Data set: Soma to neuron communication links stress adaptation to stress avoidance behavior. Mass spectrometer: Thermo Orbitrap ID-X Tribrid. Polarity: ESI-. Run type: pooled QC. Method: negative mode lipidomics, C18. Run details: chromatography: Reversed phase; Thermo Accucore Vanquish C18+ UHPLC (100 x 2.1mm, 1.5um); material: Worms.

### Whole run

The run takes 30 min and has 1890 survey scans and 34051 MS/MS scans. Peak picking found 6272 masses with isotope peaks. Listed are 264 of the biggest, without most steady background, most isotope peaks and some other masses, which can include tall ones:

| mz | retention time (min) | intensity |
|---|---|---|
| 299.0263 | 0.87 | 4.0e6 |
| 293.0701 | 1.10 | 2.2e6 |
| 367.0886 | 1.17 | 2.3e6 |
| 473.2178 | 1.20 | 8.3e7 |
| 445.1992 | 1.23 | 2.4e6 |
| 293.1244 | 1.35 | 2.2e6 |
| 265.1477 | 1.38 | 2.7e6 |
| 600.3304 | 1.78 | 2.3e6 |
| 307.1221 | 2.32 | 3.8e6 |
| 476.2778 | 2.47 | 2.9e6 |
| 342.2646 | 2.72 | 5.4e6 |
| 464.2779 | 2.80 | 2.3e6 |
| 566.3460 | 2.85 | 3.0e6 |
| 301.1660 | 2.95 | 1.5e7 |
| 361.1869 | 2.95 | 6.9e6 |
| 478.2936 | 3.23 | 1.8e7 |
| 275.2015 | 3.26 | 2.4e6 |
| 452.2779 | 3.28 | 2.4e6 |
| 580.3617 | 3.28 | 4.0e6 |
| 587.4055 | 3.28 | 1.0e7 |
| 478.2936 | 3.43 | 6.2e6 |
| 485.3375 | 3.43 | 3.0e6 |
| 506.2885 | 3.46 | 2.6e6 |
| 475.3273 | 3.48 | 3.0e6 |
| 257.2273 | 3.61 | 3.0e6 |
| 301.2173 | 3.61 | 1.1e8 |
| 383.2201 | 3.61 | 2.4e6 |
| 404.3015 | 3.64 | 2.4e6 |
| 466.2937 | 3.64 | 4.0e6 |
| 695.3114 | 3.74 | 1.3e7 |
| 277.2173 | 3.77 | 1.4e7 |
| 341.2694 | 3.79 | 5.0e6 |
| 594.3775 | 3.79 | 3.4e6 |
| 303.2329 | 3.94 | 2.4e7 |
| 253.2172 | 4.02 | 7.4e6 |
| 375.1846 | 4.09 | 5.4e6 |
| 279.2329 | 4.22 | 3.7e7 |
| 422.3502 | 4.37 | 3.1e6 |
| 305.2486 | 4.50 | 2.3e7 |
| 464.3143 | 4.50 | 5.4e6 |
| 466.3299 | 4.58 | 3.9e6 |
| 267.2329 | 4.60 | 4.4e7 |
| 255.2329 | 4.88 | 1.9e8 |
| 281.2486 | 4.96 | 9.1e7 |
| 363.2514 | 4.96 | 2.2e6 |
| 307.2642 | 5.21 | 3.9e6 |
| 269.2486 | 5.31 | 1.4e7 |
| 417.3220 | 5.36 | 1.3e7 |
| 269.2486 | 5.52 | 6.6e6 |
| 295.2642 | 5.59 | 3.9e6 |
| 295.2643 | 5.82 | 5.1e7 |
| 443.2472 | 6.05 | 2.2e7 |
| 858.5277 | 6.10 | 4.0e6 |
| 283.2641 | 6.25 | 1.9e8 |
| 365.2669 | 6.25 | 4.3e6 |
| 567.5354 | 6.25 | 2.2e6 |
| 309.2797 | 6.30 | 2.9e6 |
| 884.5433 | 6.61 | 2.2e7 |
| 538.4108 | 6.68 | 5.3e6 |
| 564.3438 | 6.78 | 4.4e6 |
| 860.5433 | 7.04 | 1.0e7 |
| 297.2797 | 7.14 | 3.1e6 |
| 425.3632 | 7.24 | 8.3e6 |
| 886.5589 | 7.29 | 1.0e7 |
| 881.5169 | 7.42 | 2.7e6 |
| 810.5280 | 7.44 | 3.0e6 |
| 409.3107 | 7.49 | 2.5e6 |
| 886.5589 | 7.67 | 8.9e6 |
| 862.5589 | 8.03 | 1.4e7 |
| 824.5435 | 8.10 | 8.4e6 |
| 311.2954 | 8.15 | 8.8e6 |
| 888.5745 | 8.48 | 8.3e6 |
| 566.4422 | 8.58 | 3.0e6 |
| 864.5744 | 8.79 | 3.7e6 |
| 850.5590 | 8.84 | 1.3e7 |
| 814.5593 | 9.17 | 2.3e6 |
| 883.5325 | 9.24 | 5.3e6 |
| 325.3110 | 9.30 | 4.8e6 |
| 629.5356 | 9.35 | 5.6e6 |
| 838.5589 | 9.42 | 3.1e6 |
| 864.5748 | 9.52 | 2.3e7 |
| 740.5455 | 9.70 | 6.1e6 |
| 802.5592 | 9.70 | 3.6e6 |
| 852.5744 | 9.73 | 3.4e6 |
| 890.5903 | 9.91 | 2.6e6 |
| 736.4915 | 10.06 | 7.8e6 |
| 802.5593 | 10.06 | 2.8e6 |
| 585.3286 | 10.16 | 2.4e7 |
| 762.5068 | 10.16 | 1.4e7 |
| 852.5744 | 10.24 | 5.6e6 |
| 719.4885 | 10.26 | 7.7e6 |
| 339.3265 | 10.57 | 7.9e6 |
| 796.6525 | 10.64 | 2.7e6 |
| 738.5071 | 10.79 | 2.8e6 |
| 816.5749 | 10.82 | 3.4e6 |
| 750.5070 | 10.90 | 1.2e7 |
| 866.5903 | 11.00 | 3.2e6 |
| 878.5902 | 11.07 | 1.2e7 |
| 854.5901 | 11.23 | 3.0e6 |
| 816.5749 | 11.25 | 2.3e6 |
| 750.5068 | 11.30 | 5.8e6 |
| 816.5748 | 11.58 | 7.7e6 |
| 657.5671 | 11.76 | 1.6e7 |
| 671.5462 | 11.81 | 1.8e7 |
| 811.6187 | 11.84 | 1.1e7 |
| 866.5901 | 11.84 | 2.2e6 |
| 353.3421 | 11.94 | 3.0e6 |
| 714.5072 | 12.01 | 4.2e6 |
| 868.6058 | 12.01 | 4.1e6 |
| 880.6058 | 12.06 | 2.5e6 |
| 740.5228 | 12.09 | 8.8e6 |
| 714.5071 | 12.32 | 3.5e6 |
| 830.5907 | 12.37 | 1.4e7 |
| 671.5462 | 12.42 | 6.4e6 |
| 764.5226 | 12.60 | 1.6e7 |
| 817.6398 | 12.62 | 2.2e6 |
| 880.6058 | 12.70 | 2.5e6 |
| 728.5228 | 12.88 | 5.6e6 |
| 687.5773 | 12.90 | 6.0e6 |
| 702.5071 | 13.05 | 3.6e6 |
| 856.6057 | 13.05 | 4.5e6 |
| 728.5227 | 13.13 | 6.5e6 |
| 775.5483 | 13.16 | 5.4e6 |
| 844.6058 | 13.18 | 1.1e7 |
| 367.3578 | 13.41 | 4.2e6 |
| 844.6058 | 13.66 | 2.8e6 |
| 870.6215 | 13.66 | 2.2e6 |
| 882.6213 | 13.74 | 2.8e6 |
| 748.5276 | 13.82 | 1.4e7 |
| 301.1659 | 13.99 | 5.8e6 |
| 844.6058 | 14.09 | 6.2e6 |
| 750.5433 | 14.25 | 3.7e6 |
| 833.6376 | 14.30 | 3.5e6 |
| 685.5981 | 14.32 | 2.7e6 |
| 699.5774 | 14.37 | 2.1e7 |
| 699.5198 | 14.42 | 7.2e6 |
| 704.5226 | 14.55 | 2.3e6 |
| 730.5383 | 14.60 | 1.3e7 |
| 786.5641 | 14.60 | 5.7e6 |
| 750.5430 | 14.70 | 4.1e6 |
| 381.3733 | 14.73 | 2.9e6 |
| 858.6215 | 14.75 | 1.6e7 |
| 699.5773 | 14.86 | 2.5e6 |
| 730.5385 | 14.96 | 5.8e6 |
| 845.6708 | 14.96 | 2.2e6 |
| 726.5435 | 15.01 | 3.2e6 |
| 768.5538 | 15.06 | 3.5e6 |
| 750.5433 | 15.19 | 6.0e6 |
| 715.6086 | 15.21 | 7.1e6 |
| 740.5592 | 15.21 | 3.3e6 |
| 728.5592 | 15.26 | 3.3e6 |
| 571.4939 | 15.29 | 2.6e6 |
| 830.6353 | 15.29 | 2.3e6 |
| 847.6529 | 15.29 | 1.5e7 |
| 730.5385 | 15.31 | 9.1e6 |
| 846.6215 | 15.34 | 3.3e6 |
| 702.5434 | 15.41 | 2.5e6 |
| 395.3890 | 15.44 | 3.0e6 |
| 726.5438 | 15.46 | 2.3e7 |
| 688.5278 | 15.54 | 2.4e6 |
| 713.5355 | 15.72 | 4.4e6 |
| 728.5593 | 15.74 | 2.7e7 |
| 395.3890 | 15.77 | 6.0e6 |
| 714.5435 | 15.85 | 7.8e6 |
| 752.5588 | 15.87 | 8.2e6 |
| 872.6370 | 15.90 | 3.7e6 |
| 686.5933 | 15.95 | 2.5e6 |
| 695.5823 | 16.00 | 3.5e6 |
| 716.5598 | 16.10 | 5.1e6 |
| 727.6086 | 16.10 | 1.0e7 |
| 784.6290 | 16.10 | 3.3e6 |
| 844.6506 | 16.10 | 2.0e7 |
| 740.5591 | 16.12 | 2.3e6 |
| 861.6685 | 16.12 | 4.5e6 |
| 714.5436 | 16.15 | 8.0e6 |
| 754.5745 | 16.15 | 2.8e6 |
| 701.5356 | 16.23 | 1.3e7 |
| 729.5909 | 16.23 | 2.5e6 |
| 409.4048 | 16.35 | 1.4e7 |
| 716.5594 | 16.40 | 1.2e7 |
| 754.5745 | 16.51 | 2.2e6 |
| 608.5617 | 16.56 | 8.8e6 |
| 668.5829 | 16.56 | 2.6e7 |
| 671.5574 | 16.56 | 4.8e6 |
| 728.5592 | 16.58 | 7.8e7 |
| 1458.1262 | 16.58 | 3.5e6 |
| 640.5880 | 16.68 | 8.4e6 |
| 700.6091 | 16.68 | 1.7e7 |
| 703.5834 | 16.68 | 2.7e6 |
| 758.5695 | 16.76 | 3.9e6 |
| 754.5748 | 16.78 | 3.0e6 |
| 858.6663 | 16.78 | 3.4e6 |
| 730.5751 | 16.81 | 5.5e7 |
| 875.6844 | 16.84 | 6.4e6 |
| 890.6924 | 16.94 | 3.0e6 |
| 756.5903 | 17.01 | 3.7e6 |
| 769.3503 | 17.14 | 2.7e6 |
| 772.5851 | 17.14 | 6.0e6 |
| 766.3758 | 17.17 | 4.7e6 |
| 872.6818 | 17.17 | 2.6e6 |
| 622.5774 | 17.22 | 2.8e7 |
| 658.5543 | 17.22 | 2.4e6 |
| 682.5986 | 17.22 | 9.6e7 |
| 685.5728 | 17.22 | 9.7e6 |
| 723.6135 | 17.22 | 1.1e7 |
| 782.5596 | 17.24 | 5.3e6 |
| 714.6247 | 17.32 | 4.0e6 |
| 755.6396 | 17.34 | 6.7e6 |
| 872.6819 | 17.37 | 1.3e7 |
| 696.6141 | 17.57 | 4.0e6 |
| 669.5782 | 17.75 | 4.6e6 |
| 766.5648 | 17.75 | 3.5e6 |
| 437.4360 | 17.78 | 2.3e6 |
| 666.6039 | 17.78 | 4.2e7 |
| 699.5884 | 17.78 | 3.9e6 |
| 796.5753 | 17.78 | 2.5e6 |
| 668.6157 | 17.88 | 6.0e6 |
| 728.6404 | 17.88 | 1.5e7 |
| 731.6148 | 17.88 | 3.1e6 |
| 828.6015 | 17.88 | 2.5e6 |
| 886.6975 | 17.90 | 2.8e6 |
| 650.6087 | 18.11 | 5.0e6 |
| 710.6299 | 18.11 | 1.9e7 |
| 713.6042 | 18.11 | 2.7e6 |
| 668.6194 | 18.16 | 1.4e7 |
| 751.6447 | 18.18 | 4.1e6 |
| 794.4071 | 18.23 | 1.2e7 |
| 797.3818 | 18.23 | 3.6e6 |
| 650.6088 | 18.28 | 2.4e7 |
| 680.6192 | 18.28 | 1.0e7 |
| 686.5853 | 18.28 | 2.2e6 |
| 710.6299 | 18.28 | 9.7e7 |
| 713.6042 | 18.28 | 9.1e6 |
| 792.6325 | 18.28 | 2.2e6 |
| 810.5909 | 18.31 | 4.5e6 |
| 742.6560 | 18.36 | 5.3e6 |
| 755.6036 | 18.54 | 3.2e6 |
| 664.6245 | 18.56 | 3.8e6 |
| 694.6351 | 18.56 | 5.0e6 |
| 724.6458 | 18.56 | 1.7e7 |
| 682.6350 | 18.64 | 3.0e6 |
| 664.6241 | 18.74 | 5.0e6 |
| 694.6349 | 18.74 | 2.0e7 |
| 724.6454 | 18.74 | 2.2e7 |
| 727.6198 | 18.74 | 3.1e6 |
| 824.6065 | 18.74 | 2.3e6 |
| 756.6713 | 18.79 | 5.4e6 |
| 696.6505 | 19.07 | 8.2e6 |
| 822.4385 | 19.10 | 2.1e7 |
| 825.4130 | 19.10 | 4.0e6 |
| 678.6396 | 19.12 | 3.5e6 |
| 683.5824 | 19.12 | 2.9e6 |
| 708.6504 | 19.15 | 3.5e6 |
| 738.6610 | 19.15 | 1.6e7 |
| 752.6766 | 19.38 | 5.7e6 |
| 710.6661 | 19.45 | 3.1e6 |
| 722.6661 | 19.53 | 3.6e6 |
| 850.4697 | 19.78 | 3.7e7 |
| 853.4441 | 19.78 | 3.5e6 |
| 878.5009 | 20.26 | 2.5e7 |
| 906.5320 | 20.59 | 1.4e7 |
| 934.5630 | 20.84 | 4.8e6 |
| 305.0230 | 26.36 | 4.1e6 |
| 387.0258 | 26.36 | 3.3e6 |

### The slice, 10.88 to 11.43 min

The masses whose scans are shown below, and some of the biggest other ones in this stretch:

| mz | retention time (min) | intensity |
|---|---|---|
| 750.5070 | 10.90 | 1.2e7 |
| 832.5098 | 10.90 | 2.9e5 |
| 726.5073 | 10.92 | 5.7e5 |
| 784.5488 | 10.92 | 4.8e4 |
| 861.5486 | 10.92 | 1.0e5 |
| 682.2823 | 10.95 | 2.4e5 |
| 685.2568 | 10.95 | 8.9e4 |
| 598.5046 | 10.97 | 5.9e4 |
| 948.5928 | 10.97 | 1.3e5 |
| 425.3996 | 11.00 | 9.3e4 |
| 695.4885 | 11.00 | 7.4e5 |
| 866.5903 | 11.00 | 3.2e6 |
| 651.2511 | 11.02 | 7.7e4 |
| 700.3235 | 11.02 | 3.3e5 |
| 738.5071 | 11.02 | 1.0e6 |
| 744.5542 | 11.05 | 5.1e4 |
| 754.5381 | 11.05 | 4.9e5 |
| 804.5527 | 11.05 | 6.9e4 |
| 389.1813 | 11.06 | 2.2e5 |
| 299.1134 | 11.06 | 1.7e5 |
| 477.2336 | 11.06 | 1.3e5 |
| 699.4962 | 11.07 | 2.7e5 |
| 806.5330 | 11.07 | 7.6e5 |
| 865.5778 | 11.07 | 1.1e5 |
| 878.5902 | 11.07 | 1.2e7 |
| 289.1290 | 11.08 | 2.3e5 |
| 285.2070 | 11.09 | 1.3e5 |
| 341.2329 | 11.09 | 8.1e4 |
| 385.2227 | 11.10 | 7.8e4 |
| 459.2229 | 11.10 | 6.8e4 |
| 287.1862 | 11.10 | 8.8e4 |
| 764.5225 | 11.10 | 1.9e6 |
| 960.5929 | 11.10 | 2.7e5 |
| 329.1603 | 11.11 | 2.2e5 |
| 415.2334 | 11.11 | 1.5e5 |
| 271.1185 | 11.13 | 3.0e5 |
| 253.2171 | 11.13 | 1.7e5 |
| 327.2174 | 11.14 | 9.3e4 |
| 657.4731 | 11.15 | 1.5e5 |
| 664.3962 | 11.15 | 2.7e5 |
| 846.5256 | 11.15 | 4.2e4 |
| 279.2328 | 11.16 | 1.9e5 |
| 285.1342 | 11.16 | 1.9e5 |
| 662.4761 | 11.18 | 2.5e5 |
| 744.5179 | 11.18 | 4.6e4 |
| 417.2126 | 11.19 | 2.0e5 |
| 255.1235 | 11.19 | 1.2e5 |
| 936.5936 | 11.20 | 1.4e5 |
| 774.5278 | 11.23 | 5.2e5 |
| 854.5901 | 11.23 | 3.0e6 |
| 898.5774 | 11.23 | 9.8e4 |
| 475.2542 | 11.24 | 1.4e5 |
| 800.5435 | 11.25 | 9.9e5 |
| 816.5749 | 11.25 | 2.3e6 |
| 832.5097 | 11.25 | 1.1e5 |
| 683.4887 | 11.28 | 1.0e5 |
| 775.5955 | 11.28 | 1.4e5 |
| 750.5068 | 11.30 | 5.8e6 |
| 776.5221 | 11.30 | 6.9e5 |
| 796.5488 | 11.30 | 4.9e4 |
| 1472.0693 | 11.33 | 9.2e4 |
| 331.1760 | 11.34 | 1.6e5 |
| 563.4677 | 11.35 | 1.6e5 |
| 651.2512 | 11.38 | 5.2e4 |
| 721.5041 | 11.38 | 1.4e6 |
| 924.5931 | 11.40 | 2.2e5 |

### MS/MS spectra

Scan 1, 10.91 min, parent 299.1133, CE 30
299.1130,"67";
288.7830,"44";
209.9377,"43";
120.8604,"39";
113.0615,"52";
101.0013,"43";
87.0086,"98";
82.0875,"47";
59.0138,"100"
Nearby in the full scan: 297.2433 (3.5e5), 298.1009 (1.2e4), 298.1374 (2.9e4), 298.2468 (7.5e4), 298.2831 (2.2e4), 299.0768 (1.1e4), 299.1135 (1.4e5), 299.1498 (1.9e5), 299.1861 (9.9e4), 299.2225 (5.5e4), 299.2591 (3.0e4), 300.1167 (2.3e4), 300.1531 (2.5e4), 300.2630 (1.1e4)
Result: Ion formula probably C14H19O7-. The spectrum may be mixed.
Peak assignments: 59.0138 C2H3O2-; 87.0086 C3H3O3-; 113.0615 C6H9O2-; 299.1130 C14H19O7- (precursor)

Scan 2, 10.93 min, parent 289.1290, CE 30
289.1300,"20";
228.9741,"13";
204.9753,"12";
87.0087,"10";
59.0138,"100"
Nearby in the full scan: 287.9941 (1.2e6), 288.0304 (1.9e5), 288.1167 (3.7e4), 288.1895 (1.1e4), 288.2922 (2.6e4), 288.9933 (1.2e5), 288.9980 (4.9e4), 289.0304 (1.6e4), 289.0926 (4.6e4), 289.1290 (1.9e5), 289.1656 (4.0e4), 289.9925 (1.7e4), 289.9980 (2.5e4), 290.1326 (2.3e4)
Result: The ion is C13H21O7-. A better scan would help confirm this. The spectrum may be mixed.
Peak assignments: 59.0138 C2H3O2-; 87.0087 C3H3O3-; 289.1300 C13H21O7- (precursor)

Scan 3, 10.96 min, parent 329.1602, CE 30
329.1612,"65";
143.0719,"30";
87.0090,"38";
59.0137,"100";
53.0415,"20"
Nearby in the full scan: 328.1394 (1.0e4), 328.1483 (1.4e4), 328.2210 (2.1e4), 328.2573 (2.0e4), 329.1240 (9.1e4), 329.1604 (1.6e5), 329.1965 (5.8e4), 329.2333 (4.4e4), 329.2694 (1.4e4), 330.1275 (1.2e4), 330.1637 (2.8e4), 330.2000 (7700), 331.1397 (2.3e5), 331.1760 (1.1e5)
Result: The ion is C16H25O7-. A better scan would help confirm this. The spectrum may be mixed.
Peak assignments: 59.0137 C2H3O2-; 87.0090 C3H3O3-; 143.0719 C7H11O3-; 329.1612 C16H25O7- (precursor)

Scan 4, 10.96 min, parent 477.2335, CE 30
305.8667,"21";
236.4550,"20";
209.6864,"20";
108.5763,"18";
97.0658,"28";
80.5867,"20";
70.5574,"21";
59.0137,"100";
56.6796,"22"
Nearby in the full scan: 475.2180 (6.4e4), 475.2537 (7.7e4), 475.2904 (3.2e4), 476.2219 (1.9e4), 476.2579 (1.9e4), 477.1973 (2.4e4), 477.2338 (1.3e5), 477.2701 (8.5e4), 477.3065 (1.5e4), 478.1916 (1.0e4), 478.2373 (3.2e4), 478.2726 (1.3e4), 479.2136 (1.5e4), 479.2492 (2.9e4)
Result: The ion is C22H37O11-. Much of the strong signal is not assigned to this ion.

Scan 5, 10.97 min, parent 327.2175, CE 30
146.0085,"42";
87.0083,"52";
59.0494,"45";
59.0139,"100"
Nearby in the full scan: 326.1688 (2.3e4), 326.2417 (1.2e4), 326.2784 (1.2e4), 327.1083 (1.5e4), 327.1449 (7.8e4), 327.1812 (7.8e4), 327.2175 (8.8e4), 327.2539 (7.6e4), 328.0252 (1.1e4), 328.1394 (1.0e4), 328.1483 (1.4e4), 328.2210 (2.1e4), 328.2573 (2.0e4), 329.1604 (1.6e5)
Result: The ion is C18H31O5-.
Peak assignments: 59.0139 C2H3O2-; 59.0494 C3H7O-; 87.0083 C3H3O3-

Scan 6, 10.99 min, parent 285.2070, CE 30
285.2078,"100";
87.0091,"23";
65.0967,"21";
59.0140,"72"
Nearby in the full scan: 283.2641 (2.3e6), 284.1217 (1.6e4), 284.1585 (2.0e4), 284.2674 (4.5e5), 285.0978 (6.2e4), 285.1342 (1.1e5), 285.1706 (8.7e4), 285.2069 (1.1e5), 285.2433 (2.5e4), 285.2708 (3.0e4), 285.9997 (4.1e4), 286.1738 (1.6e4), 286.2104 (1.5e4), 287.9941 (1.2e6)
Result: The ion is C16H29O4-.
Peak assignments: 59.0140 C2H3O2-; 87.0091 C3H3O3-; 285.2078 C16H29O4- (precursor)

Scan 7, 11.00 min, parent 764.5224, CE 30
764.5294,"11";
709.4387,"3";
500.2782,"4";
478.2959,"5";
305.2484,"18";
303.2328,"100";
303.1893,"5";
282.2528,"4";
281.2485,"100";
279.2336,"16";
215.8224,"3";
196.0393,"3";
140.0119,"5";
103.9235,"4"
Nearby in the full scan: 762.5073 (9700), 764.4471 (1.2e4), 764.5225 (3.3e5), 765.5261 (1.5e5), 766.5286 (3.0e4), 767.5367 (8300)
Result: [M-H]- of PE 18:1_20:4, C43H76NO8P (rule-based lipid annotation).
Peak assignments: 140.0119 C2H7NO4P-; 279.2336 C18H31O2-; 281.2485 C18H33O2-; 303.2328 C20H31O2-; 305.2484 C20H33O2-; 500.2782 C25H43NO7P-; 764.5294 C43H75NO8P- (precursor)

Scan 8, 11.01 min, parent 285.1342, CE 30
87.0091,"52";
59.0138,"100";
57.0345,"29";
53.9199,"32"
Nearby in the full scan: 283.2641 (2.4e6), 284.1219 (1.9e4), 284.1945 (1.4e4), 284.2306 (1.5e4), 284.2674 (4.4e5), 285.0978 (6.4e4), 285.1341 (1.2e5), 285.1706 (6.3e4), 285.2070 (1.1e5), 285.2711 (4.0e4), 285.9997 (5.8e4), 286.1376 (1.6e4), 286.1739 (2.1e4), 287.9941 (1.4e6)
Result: The ion is C14H21O6-.
Peak assignments: 57.0345 C3H5O-; 59.0138 C2H3O2-; 87.0091 C3H3O3-

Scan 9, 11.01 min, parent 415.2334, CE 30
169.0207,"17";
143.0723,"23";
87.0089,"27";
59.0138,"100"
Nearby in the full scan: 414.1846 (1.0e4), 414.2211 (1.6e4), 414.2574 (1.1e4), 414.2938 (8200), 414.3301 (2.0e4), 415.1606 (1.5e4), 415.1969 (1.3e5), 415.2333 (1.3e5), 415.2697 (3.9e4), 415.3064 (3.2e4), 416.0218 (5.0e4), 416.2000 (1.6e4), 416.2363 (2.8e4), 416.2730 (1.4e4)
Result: The ion is C21H35O8-.
Peak assignments: 59.0138 C2H3O2-; 87.0089 C3H3O3-; 143.0723 C7H11O3-

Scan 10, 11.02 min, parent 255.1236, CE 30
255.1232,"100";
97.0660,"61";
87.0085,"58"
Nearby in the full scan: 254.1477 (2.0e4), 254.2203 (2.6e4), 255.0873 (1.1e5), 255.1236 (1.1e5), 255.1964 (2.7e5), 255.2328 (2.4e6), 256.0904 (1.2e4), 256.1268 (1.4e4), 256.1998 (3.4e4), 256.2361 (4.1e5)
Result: The ion is C13H19O5-. Another ion of the same compound would help confirm this.
Peak assignments: 87.0085 C3H3O3-; 97.0660 C6H9O-; 255.1232 C13H19O5- (precursor)

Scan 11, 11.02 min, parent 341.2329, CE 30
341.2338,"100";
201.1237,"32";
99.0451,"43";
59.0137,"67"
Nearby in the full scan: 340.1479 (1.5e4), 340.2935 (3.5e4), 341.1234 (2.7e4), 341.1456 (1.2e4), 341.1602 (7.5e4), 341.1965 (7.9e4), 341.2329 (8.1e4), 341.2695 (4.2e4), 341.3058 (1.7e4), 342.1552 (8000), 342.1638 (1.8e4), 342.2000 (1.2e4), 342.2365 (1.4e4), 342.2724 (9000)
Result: The ion is C19H33O5-.
Peak assignments: 59.0137 C2H3O2-; 99.0451 C5H7O2-; 341.2338 C19H33O5- (precursor)

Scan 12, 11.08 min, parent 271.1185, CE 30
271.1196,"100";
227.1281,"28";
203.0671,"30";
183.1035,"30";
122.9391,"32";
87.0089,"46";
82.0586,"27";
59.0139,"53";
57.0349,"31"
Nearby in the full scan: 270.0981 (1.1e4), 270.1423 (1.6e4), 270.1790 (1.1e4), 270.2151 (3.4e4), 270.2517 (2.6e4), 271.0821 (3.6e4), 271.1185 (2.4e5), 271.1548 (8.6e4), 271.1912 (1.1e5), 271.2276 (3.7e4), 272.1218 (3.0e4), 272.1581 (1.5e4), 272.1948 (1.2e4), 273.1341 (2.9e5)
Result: Ion formula probably C13H19O6-. The spectrum may be mixed.
Peak assignments: 57.0349 C3H5O-; 59.0139 C2H3O2-; 87.0089 C3H3O3-; 183.1035 C10H15O3- (loss of C3H4O3); 227.1281 C12H19O4- (loss of CO2); 271.1196 C13H19O6- (precursor)

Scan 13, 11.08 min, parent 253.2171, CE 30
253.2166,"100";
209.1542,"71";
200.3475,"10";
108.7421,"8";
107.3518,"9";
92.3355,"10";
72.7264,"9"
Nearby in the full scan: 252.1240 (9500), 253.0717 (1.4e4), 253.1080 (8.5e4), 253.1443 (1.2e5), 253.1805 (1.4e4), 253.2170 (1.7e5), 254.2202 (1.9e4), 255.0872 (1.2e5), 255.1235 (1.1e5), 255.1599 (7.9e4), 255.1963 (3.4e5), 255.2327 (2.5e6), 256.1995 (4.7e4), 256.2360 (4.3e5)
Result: Ion C16H29O2-, likely [M-H]- of C16H30O2; structure open. A better scan would help confirm this. The spectrum may be mixed.
Peak assignments: 209.1542 C13H21O2- (loss of C3H8); 253.2166 C16H29O2- (precursor)

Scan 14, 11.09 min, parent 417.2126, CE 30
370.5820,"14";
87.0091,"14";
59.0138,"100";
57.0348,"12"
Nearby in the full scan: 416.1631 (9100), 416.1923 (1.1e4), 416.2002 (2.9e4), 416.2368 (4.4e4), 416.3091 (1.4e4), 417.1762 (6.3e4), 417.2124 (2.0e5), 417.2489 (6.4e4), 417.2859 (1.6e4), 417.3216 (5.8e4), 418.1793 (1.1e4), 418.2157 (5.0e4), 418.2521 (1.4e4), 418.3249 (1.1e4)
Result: The ion is C20H33O9-. The spectrum may be mixed.
Peak assignments: 57.0348 C3H5O-; 59.0138 C2H3O2-; 87.0091 C3H3O3-

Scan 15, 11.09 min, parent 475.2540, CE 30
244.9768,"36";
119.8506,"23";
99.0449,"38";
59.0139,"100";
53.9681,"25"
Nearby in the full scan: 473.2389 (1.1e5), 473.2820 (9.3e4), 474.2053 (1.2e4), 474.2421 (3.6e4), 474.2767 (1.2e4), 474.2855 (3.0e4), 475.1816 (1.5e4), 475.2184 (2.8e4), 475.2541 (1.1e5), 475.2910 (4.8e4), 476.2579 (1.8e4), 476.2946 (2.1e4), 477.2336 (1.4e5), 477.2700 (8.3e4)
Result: The ion is C23H39O10-. A better scan would help confirm this.
Peak assignments: 59.0139 C2H3O2-; 99.0449 C5H7O2-

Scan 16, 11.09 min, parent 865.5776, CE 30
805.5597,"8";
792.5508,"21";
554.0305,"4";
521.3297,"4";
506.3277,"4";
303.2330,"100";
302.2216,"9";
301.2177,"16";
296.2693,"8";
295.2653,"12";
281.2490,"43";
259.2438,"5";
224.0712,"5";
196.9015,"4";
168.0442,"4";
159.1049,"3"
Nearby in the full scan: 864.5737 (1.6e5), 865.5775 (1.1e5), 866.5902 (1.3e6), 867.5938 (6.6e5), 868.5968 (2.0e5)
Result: Ion formula probably C48H83NO10P-.

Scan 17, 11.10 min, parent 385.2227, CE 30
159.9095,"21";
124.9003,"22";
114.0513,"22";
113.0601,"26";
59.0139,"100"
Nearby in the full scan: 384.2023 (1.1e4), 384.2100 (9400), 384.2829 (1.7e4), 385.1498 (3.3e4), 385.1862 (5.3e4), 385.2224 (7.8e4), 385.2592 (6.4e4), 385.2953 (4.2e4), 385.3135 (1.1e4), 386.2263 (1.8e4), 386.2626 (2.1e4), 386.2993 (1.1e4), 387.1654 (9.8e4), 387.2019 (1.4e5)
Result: The ion is C20H33O7-.
Peak assignments: 59.0139 C2H3O2-; 113.0601 C6H9O2-

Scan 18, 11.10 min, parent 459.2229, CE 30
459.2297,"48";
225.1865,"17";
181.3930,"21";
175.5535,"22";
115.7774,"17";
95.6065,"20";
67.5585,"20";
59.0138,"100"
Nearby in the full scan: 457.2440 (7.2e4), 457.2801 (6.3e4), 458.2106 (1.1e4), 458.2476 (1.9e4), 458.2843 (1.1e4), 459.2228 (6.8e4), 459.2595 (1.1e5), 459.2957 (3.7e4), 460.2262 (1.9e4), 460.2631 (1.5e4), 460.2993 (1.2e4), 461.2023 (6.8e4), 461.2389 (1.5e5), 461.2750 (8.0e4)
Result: Ion formula probably C22H35O10-. Another ion of the same compound would help confirm this. The spectrum may be mixed.
Peak assignments: 59.0138 C2H3O2-; 225.1865 C14H25O2-

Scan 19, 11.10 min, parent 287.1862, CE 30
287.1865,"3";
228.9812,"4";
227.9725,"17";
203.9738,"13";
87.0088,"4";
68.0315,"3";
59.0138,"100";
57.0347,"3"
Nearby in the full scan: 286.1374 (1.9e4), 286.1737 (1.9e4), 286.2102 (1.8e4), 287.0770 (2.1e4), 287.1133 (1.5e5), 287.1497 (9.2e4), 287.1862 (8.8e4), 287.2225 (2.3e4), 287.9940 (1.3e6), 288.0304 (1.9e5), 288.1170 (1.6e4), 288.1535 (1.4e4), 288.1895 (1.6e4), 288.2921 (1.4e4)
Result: Ion formula probably C15H27O5-. Another ion of the same compound would help confirm this. The spectrum may be mixed.
Peak assignments: 59.0138 C2H3O2-; 287.1865 C15H27O5- (precursor)

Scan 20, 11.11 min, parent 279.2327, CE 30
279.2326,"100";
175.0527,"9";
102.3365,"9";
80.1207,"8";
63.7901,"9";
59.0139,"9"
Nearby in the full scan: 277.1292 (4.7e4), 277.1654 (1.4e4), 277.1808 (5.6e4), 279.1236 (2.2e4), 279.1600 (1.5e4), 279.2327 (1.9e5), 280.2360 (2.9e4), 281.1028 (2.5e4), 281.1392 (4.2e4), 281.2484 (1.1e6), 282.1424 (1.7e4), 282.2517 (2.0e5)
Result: Ion formula probably C18H31O2-. A better scan would help confirm this.

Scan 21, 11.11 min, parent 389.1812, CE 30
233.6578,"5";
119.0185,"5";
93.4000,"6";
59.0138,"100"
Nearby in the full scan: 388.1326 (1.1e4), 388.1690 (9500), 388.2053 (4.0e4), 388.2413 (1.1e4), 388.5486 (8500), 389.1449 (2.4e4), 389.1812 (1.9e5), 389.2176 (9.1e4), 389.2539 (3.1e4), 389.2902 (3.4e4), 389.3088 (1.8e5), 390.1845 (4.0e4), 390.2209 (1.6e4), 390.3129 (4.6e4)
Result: The ion is C18H29O9-. A better scan would help confirm this. The spectrum may be mixed.
Peak assignments: 59.0138 C2H3O2-

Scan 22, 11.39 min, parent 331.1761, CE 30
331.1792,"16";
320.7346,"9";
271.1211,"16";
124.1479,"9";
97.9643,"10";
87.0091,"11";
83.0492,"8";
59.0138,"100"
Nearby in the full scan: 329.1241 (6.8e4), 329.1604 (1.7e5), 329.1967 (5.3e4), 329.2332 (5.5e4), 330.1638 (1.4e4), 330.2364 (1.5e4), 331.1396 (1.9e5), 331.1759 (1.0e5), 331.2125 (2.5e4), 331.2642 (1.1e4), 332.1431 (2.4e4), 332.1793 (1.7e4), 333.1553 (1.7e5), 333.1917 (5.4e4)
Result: The ion is C16H27O7-. A better scan would help confirm this. The spectrum may be mixed.
Peak assignments: 59.0138 C2H3O2-; 83.0492 C5H7O-; 87.0091 C3H3O3-; 331.1792 C16H27O7- (precursor)

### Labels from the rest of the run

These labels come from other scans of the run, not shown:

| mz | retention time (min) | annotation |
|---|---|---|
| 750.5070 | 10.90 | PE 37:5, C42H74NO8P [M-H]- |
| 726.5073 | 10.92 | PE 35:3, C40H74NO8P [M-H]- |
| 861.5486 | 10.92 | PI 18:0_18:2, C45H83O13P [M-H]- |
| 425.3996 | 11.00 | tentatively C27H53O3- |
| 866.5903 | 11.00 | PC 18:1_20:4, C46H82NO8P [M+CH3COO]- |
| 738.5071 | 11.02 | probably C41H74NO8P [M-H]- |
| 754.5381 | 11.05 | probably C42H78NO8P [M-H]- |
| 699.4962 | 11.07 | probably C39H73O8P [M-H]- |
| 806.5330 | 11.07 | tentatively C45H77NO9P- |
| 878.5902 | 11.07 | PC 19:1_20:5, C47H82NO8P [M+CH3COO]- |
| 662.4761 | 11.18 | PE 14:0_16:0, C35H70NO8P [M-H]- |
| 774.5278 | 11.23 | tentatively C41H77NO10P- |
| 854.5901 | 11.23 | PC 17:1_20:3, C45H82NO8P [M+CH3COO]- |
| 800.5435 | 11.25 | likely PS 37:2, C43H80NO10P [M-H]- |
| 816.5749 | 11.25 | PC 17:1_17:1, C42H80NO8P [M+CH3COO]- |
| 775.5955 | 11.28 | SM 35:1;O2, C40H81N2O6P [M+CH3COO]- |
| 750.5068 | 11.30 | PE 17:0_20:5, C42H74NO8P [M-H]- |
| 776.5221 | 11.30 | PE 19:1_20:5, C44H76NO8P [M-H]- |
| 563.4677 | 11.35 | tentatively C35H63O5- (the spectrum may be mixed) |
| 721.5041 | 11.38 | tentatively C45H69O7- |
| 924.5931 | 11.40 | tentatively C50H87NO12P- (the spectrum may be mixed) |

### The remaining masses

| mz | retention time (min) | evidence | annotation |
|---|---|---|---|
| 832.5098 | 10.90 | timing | probably [M-H+CH3COONa]- of the molecule that gives 750.5070 (PE 37:5) |
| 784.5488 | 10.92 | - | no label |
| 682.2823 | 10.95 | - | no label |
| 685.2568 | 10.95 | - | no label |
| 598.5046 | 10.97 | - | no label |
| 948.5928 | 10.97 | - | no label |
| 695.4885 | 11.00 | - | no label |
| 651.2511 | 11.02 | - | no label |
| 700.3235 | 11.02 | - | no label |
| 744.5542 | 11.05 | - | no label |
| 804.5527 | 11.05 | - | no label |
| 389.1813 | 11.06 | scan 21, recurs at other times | probably C18H29O9- (the spectrum may be mixed) (perhaps background, or a peak's tail) |
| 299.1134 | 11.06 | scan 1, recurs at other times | tentatively C14H19O7- (the spectrum may be mixed) (perhaps background, or a peak's tail) |
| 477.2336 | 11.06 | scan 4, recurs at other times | probably C22H37O11- (the spectrum may be mixed) (perhaps background, or a peak's tail) |
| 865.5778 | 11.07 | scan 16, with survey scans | probably an isotope peak of 864.5745 |
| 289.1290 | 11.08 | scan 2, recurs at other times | probably C13H21O7- (the spectrum may be mixed) (perhaps background, or a peak's tail) |
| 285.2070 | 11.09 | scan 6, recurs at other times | C16H29O4- (perhaps background, or a peak's tail) |
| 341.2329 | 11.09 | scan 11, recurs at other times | C19H33O5- (perhaps background, or a peak's tail) |
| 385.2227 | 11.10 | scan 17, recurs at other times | C20H33O7- (perhaps background, or a peak's tail) |
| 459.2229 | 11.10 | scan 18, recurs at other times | tentatively C22H35O10- (the spectrum may be mixed) (perhaps background, or a peak's tail) |
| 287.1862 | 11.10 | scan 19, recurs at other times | tentatively C15H27O5- (the spectrum may be mixed) (perhaps background, or a peak's tail) |
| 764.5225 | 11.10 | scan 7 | PE 18:1_20:4, C43H76NO8P [M-H]- |
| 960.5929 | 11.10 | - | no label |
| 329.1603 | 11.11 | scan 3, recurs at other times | probably C16H25O7- (the spectrum may be mixed) (perhaps background, or a peak's tail) |
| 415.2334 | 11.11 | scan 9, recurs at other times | C21H35O8- (perhaps background, or a peak's tail) |
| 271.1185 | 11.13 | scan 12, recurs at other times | tentatively C13H19O6- (the spectrum may be mixed) (perhaps background, or a peak's tail) |
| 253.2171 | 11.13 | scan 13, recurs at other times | probably C16H30O2 [M-H]- (the spectrum may be mixed) (perhaps background, or a peak's tail) |
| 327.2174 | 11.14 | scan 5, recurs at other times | C18H31O5- (perhaps background, or a peak's tail) |
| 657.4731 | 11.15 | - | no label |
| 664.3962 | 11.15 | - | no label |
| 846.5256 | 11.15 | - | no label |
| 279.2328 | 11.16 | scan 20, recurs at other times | tentatively C18H31O2- (perhaps background, or a peak's tail) |
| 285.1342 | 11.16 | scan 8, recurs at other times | C14H21O6- (perhaps background, or a peak's tail) |
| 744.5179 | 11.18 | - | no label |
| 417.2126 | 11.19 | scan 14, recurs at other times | C20H33O9- (the spectrum may be mixed) (perhaps background, or a peak's tail) |
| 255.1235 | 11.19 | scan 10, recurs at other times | probably C13H19O5- (perhaps background, or a peak's tail) |
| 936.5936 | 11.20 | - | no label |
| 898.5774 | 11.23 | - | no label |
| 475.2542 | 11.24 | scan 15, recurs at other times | probably C23H39O10- (perhaps background, or a peak's tail) |
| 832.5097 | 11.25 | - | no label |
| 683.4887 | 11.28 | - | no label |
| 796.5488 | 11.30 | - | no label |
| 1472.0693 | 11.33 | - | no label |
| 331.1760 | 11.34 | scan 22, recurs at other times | probably C16H27O7- (the spectrum may be mixed) (perhaps background, or a peak's tail) |
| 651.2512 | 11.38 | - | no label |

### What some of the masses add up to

- At 10.90 min, 2 masses probably come from one molecule, PE 37:5 (C42H74NO8P): 750.5070 [M-H]- and 832.5098 [M-H+CH3COONa]-.